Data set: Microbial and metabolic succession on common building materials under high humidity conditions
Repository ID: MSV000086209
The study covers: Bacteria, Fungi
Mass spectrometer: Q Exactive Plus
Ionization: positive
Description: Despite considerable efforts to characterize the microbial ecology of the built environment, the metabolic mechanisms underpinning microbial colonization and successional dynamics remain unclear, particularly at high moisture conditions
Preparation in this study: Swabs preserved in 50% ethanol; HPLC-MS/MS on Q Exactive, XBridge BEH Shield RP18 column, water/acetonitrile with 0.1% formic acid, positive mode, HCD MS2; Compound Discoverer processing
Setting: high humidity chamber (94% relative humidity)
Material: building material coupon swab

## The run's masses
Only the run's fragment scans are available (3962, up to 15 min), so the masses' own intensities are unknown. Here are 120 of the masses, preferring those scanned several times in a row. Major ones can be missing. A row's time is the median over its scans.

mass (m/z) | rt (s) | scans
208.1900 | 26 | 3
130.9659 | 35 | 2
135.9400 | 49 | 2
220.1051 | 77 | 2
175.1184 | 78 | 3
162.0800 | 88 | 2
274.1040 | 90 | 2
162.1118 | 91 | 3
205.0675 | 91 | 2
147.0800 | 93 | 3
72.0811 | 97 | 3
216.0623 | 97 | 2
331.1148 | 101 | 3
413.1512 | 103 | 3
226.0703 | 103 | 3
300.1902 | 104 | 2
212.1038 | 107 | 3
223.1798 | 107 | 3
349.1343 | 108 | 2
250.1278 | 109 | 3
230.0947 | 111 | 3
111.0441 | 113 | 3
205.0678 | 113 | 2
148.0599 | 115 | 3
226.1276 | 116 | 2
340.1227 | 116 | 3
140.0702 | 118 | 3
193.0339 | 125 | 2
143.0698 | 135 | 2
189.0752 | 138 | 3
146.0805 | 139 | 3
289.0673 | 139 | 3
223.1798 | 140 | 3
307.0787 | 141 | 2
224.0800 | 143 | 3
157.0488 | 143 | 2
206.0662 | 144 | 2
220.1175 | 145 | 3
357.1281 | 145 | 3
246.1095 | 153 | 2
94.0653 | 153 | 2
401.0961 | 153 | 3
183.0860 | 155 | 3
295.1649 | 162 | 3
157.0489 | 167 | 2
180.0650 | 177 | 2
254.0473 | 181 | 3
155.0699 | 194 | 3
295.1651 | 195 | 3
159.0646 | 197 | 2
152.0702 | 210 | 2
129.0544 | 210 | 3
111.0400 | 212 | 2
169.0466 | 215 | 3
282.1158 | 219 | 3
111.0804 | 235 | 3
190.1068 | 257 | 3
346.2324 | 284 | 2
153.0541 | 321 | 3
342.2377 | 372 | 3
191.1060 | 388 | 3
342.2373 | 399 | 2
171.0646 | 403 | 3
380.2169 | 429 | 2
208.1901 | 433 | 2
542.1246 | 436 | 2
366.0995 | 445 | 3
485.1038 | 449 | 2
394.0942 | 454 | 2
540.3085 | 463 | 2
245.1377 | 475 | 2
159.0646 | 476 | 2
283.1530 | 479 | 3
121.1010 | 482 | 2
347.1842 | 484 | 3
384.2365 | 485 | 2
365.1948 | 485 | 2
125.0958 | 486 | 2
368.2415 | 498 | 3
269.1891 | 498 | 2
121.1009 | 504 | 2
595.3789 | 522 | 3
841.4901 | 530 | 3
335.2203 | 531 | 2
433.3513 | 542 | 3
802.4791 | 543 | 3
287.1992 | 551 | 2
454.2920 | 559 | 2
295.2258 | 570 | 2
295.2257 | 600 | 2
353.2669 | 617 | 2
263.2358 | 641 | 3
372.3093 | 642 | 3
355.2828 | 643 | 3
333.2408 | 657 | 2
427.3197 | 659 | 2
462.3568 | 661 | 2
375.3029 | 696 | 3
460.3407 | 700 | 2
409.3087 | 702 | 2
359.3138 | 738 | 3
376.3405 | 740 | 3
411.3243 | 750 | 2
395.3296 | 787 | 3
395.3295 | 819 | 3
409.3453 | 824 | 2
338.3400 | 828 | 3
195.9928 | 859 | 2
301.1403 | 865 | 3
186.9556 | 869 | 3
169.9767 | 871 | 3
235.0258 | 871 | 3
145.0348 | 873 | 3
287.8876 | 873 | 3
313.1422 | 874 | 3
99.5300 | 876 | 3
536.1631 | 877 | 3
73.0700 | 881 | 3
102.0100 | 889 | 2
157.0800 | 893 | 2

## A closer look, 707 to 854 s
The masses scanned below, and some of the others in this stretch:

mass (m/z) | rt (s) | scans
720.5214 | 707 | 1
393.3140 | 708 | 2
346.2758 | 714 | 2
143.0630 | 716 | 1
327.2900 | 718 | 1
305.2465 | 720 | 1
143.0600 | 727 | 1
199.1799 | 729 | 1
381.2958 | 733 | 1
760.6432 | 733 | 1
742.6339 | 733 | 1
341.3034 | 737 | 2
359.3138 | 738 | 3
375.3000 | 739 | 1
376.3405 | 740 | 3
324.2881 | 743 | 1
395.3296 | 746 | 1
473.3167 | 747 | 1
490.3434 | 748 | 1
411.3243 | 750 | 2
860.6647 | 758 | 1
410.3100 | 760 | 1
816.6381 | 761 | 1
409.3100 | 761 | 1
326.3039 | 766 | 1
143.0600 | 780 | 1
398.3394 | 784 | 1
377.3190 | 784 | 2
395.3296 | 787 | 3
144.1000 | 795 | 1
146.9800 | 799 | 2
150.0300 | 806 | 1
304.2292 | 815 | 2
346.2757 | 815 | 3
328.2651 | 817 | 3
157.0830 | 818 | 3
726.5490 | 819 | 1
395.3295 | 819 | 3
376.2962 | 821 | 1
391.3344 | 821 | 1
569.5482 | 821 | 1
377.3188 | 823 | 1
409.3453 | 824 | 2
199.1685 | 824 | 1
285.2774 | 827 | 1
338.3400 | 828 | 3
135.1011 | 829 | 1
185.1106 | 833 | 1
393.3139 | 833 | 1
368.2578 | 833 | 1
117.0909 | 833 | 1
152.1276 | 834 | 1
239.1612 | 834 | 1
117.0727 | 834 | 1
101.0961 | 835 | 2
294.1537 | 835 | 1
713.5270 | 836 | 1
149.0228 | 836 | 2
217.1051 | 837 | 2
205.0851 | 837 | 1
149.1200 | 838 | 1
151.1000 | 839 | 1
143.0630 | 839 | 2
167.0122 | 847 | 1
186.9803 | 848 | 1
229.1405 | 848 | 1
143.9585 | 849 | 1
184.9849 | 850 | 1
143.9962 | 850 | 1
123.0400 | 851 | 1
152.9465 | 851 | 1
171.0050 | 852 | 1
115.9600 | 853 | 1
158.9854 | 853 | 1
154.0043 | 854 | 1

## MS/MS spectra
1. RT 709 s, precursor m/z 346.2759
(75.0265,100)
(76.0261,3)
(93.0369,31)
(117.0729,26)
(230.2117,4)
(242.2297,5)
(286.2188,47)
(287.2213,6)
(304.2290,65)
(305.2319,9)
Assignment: Neutral losses: C3H6 to 304.2290. Formula candidates: C19H40NO2S+, score 0.25.

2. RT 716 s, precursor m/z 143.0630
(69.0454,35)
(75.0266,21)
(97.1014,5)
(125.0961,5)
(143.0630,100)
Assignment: Ion C6H11N2S+, likely [M+H]+ of C6H10N2S; structure open. This scan alone may not settle the call. (p = 0.87)

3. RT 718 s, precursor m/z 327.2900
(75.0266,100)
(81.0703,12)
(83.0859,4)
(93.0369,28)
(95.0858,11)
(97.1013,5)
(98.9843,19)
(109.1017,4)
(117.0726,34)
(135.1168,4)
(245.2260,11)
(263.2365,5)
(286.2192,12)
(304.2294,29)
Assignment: Fragments with one fitting formula: 95.0858 C7H11+, 81.0703 C6H9+.

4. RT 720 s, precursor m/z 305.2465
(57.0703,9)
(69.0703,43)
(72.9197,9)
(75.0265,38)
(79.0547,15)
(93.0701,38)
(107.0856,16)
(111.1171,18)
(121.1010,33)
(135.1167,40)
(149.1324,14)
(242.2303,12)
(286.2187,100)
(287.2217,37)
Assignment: Best ion formula, uncertain: C20H33O2+. (p = 0.83)

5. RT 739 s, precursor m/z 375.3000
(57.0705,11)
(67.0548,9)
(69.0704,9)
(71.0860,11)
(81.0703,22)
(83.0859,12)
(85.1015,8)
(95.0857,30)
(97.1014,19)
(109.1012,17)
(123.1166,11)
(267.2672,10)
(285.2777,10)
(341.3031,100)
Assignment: Fragments with one fitting formula: 109.1012 C8H13+, 97.1014 C7H13+, 95.0857 C7H11+, 83.0859 C6H11+, 81.0703 C6H9+.

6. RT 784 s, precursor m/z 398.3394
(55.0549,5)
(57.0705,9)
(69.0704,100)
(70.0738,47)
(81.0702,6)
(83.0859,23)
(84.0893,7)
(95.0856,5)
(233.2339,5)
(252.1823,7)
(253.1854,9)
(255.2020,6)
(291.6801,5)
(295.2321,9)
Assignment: Fragments with one fitting formula: 83.0859 C6H11+, 81.0702 C6H9+, 69.0704 C5H9+, 57.0705 C4H9+.

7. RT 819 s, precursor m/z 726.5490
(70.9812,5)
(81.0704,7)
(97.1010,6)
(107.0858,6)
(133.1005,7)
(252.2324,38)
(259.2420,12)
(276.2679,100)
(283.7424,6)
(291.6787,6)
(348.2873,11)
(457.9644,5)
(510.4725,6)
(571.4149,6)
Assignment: Ion C41H76NO9+, likely [M+H]+ of C41H75NO9; structure open. (p = 0.93)

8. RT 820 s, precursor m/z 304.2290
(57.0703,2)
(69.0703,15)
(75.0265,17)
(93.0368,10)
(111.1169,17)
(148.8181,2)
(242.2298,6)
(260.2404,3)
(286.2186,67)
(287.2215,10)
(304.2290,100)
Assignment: Neutral losses: H2O to 286.2186. Fragments with one fitting formula: 111.1169 C8H15+, 69.0703 C5H9+. Formula candidates: C16H34NO2S+, score 0.57. The first would be C16H33NO2S as [M+H]+.

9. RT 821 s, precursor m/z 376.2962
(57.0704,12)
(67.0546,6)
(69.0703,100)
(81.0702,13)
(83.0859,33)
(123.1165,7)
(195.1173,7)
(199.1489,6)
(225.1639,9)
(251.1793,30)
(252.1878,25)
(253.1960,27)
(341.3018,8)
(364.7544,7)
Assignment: A weak lead: FA 22:1 amide, C22H43NO, [M+K]+. Another ion of the same compound would help confirm this. (p = 0.69)

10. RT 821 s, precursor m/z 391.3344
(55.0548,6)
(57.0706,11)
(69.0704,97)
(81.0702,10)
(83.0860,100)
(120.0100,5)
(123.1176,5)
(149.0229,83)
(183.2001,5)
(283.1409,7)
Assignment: Best ion formula, uncertain: C29H43+. Another ion of the same compound would help confirm this. (p = 0.88)

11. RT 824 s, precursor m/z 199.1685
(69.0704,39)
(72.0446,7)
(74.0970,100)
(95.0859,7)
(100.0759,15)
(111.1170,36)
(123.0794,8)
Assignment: Ion C12H23O2+, likely [M+H]+ of C12H22O2; structure open. Some main peaks are unassigned, so the spectrum may be mixed.

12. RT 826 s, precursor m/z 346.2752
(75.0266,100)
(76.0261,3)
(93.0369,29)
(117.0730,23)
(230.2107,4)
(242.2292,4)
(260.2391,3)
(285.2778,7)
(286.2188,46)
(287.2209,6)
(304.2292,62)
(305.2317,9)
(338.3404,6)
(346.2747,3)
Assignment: Neutral losses: C3H6 to 304.2292. Formula candidates: C19H40NO2S+, score 0.08.

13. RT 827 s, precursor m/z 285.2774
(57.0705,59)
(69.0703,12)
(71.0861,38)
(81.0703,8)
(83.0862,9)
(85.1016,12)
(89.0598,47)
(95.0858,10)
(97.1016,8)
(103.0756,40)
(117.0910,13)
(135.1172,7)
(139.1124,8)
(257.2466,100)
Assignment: Neutral losses: C2H4 to 257.2466. A weak lead: FA 16:0 ethyl ester, C18H36O2, [M+H]+. (p = 0.63)

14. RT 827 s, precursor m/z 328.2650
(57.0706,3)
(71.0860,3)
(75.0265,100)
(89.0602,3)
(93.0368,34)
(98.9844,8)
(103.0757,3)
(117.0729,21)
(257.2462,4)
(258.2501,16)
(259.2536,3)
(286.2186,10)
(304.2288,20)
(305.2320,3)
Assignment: Neutral losses: C3H6 to 286.2186. Formula candidates: C19H38NOS+, score 0.18.

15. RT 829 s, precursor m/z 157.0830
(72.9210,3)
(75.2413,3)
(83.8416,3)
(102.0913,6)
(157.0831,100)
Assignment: Ion formula C6H14NaO3+; adduct and structure open. Another ion of the same compound would help confirm this.

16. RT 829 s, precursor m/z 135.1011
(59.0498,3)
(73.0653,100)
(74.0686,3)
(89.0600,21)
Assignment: Neutral losses: C2H6O to 89.0600. Likely 2-(2-Ethoxyethoxy)ethanol, CCOCCOCCO (C6H14O3, [M+H]+). (p = 0.80).
Ranked candidates for C6H14O3 [M+H]+: 2-(2-Ethoxyethoxy)ethanol, CCOCCOCCO 80%; other 20%

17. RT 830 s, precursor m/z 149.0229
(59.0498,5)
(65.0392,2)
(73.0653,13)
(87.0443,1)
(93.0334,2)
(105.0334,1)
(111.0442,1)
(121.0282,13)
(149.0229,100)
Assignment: Neutral losses: CO to 121.0282. Ion formula C8H5O3+; adduct and structure open.

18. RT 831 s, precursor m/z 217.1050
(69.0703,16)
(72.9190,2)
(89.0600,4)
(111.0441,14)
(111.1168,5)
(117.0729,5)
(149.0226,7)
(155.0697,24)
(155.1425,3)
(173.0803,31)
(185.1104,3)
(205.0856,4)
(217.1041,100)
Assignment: Fragments with one fitting formula: 111.1168 C8H15+, 89.0600 C4H9O2+. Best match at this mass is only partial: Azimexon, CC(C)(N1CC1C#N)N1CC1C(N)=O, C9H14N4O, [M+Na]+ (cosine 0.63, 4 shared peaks).

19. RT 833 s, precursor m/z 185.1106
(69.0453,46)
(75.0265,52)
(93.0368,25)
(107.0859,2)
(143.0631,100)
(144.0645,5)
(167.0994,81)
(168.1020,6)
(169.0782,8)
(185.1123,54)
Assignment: Neutral losses: H2O to 167.0994, C3H6 to 143.0631. Fragments with one fitting formula: 69.0453 C3H5N2+.

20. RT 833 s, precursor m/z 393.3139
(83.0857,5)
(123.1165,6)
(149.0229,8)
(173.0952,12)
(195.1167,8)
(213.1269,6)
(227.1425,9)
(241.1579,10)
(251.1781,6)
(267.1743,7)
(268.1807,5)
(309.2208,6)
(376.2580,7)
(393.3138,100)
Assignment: Best ion formula, uncertain: C28H41O+. (p = 0.86).
Ranked candidates for C28H40O [M+H]+: Ergosta-4,6,8(14),22-tetraen-3-one, CC(C)C(C)C=CC(C)C1CCC2=C3C=CC4=CC(=O)CCC4(C)C3CCC21C 10%; other 90%

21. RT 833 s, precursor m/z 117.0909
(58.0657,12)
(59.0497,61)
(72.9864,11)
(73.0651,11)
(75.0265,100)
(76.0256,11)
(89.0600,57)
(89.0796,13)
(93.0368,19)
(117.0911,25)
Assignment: Neutral losses: C2H4 to 89.0600. Ion formula C6H13O2+; adduct and structure open. This scan alone may not settle the call. Some main peaks are unassigned, so the spectrum may be mixed.

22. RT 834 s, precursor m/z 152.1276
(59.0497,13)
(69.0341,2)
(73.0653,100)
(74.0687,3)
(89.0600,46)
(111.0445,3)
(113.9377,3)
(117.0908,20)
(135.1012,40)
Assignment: Neutral losses: NH3 to 135.1012, H2O + NH3 to 117.0908. Likely 2-(2-Ethoxyethoxy)ethanol, CCOCCOCCO (C6H14O3, [M+NH4]+). (p = 0.81).
Ranked candidates for C6H14O3 [M+NH4]+: 2-(2-Ethoxyethoxy)ethanol, CCOCCOCCO 81%; other 19%

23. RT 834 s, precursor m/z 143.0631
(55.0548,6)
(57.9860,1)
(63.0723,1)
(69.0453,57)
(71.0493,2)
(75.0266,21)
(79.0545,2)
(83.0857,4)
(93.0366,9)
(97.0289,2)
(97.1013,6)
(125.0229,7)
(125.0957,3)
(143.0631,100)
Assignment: Ion C6H11N2S+, likely [M+H]+ of C6H10N2S; structure open. This scan alone may not settle the call. (p = 0.81).
Ranked candidates for C6H10N2S [M+H]+: 3-imidazol-1-ylpropane-1-thiol, SCCCn1ccnc1 43%; 1-imidazol-1-ylpropane-2-thiol, CC(S)Cn1ccnc1 3%; other 54%

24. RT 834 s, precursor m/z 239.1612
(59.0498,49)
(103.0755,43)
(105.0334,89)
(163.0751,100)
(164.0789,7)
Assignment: Best ion formula, uncertain: C12H24NaO3+.

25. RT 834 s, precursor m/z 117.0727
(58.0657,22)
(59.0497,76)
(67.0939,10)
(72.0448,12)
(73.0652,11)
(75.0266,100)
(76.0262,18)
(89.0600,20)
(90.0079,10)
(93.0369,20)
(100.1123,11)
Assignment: Neutral losses: C3H6 to 75.0266. Ion formula C6H13S+; adduct and structure open. This scan alone may not settle the call. Some main peaks are unassigned, so the spectrum may be mixed.

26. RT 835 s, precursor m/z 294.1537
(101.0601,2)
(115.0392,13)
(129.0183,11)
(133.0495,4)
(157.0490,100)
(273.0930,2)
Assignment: Likely Triethyl citrate, CCOC(=O)CC(O)(CC(=O)OCC)C(=O)OCC (C12H20O7, [M+NH4]+). (p = 0.87).
Ranked candidates for C12H20O7 [M+NH4]+: Triethyl citrate, CCOC(=O)CC(O)(CC(=O)OCC)C(=O)OCC 87%; other 13%

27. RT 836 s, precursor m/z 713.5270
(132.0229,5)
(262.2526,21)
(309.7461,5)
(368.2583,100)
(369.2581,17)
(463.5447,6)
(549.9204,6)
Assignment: Formula candidates: C39H73N2O9+, score 0.16.

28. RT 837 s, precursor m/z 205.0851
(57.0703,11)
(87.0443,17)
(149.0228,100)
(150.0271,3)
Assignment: Neutral losses: C4H8 to 149.0228. Tentatively Monobutyl phthalate, CCCCOC(=O)c1ccccc1C(=O)O (C12H14O4, [M+H-H2O]+). (p = 0.66).
Ranked candidates for C12H14O4 [M+H-H2O]+: Monobutyl phthalate, CCCCOC(=O)c1ccccc1C(=O)O 66%; other 34%

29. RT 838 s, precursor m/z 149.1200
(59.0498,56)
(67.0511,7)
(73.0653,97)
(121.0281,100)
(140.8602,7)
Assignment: No annotation.

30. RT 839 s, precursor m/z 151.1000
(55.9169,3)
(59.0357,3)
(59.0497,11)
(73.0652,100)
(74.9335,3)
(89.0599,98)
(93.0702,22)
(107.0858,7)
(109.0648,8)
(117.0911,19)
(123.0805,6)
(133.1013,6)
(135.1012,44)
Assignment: Fragments with one fitting formula: 123.0805 C8H11O+, 109.0648 C7H9O+, 107.0858 C8H11+, 93.0702 C7H9+.

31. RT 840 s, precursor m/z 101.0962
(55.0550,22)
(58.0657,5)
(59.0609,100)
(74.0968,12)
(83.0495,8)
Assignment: Neutral losses: C2H6O to 55.0550. Best ion formula, uncertain: C6H13O+. This scan alone may not settle the call. Some main peaks are unassigned, so the spectrum may be mixed.

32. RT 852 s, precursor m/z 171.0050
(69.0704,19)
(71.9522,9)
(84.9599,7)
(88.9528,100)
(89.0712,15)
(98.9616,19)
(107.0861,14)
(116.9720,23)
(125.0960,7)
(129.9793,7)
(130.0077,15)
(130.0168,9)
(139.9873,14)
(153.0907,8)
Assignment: Ion formula C8H4NaO3+; adduct and structure open. Another ion of the same compound would help confirm this. Some main peaks are unassigned, so the spectrum may be mixed.

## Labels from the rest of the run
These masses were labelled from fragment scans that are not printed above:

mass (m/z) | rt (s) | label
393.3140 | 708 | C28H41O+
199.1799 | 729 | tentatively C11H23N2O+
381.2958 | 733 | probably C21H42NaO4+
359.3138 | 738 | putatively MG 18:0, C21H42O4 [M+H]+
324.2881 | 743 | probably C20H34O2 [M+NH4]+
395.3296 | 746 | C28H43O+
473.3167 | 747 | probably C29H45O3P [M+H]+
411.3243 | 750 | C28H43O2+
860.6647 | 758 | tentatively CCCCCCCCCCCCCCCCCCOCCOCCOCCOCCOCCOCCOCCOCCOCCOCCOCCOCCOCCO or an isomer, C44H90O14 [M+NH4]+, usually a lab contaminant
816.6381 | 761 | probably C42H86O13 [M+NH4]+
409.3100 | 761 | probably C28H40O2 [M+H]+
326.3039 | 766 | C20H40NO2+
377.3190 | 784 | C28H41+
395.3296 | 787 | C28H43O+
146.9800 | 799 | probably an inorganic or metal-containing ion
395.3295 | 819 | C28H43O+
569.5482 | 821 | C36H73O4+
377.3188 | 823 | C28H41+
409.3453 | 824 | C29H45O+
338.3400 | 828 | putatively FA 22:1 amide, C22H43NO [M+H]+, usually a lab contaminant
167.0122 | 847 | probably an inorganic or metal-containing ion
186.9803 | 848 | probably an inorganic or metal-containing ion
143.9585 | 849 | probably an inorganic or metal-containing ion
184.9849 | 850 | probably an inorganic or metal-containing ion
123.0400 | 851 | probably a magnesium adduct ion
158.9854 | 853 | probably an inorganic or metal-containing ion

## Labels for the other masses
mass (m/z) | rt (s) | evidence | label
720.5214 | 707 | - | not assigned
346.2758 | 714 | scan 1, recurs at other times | not assigned (perhaps background, or a peak's tail)
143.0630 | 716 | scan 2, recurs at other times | probably C6H10N2S [M+H]+ (perhaps background, or a peak's tail)
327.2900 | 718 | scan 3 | not assigned
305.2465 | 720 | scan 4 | tentatively C20H33O2+
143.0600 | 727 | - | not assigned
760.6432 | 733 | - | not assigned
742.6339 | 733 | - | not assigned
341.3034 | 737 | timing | probably [M+H-H2O]+ of the molecule that gives 359.3138 (putatively MG 18:0)
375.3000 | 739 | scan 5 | not assigned
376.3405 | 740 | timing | probably [M+NH4]+ of the molecule that gives 359.3138 (putatively MG 18:0)
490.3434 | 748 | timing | probably [M+NH4]+ of the molecule that gives 473.3167 (C29H45O3P)
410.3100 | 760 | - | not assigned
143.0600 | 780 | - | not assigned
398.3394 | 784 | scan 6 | not assigned
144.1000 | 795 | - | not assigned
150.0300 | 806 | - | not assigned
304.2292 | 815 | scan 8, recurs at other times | not assigned (perhaps background, or a peak's tail)
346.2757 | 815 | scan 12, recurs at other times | not assigned (perhaps background, or a peak's tail)
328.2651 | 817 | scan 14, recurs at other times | not assigned (perhaps background, or a peak's tail)
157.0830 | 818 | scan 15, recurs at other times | probably C6H14NaO3+ (perhaps background, or a peak's tail)
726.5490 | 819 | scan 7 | probably C41H75NO9 [M+H]+
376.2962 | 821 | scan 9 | tentatively FA 22:1 amide, C22H43NO [M+K]+, usually a lab contaminant
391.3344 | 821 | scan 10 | tentatively C29H43+
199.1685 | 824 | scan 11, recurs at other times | probably C12H22O2 [M+H]+ (the spectrum may be mixed) (perhaps background, or a peak's tail)
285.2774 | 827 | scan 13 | tentatively FA 16:0 ethyl ester, C18H36O2 [M+H]+
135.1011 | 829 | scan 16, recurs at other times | likely 2-(2-Ethoxyethoxy)ethanol, C6H14O3 [M+H]+, usually a lab contaminant (perhaps background, or a peak's tail)
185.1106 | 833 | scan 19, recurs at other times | not assigned (perhaps background, or a peak's tail)
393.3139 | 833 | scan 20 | tentatively C28H41O+
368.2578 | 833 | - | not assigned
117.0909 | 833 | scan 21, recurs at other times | probably C6H13O2+ (the spectrum may be mixed) (perhaps background, or a peak's tail)
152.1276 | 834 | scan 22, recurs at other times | likely 2-(2-Ethoxyethoxy)ethanol, C6H14O3 [M+NH4]+, usually a lab contaminant (perhaps background, or a peak's tail)
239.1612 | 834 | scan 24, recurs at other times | tentatively C12H24NaO3+ (perhaps background, or a peak's tail)
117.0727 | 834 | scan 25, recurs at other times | probably C6H13S+ (the spectrum may be mixed) (perhaps background, or a peak's tail)
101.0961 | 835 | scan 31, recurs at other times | tentatively C6H13O+ (the spectrum may be mixed) (perhaps background, or a peak's tail)
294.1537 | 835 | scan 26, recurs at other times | likely Triethyl citrate, C12H20O7 [M+NH4]+, usually a lab contaminant (perhaps background, or a peak's tail)
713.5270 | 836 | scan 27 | not assigned
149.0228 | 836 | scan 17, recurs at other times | probably C8H5O3+ (perhaps background, or a peak's tail)
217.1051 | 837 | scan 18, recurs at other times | not assigned (perhaps background, or a peak's tail)
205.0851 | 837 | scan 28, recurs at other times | tentatively Monobutyl phthalate, C12H14O4 [M+H-H2O]+, usually a lab contaminant (perhaps background, or a peak's tail)
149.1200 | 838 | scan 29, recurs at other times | not assigned (perhaps background, or a peak's tail)
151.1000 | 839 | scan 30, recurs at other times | not assigned (perhaps background, or a peak's tail)
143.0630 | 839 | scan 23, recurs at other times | probably C6H10N2S [M+H]+ (perhaps background, or a peak's tail)
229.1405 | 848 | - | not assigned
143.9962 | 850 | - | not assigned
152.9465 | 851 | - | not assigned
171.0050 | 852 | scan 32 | probably C8H4NaO3+ (the spectrum may be mixed)
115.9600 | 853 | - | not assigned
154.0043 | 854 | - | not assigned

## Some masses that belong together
- At 738 s, 3 masses probably come from one molecule, putatively MG 18:0 (C21H42O4): 359.3138 [M+H]+, 376.3405 [M+NH4]+ and 341.3034 [M+H-H2O]+.
- At 747 s, 2 masses probably come from one molecule, C29H45O3P: 473.3167 [M+H]+ and 490.3434 [M+NH4]+.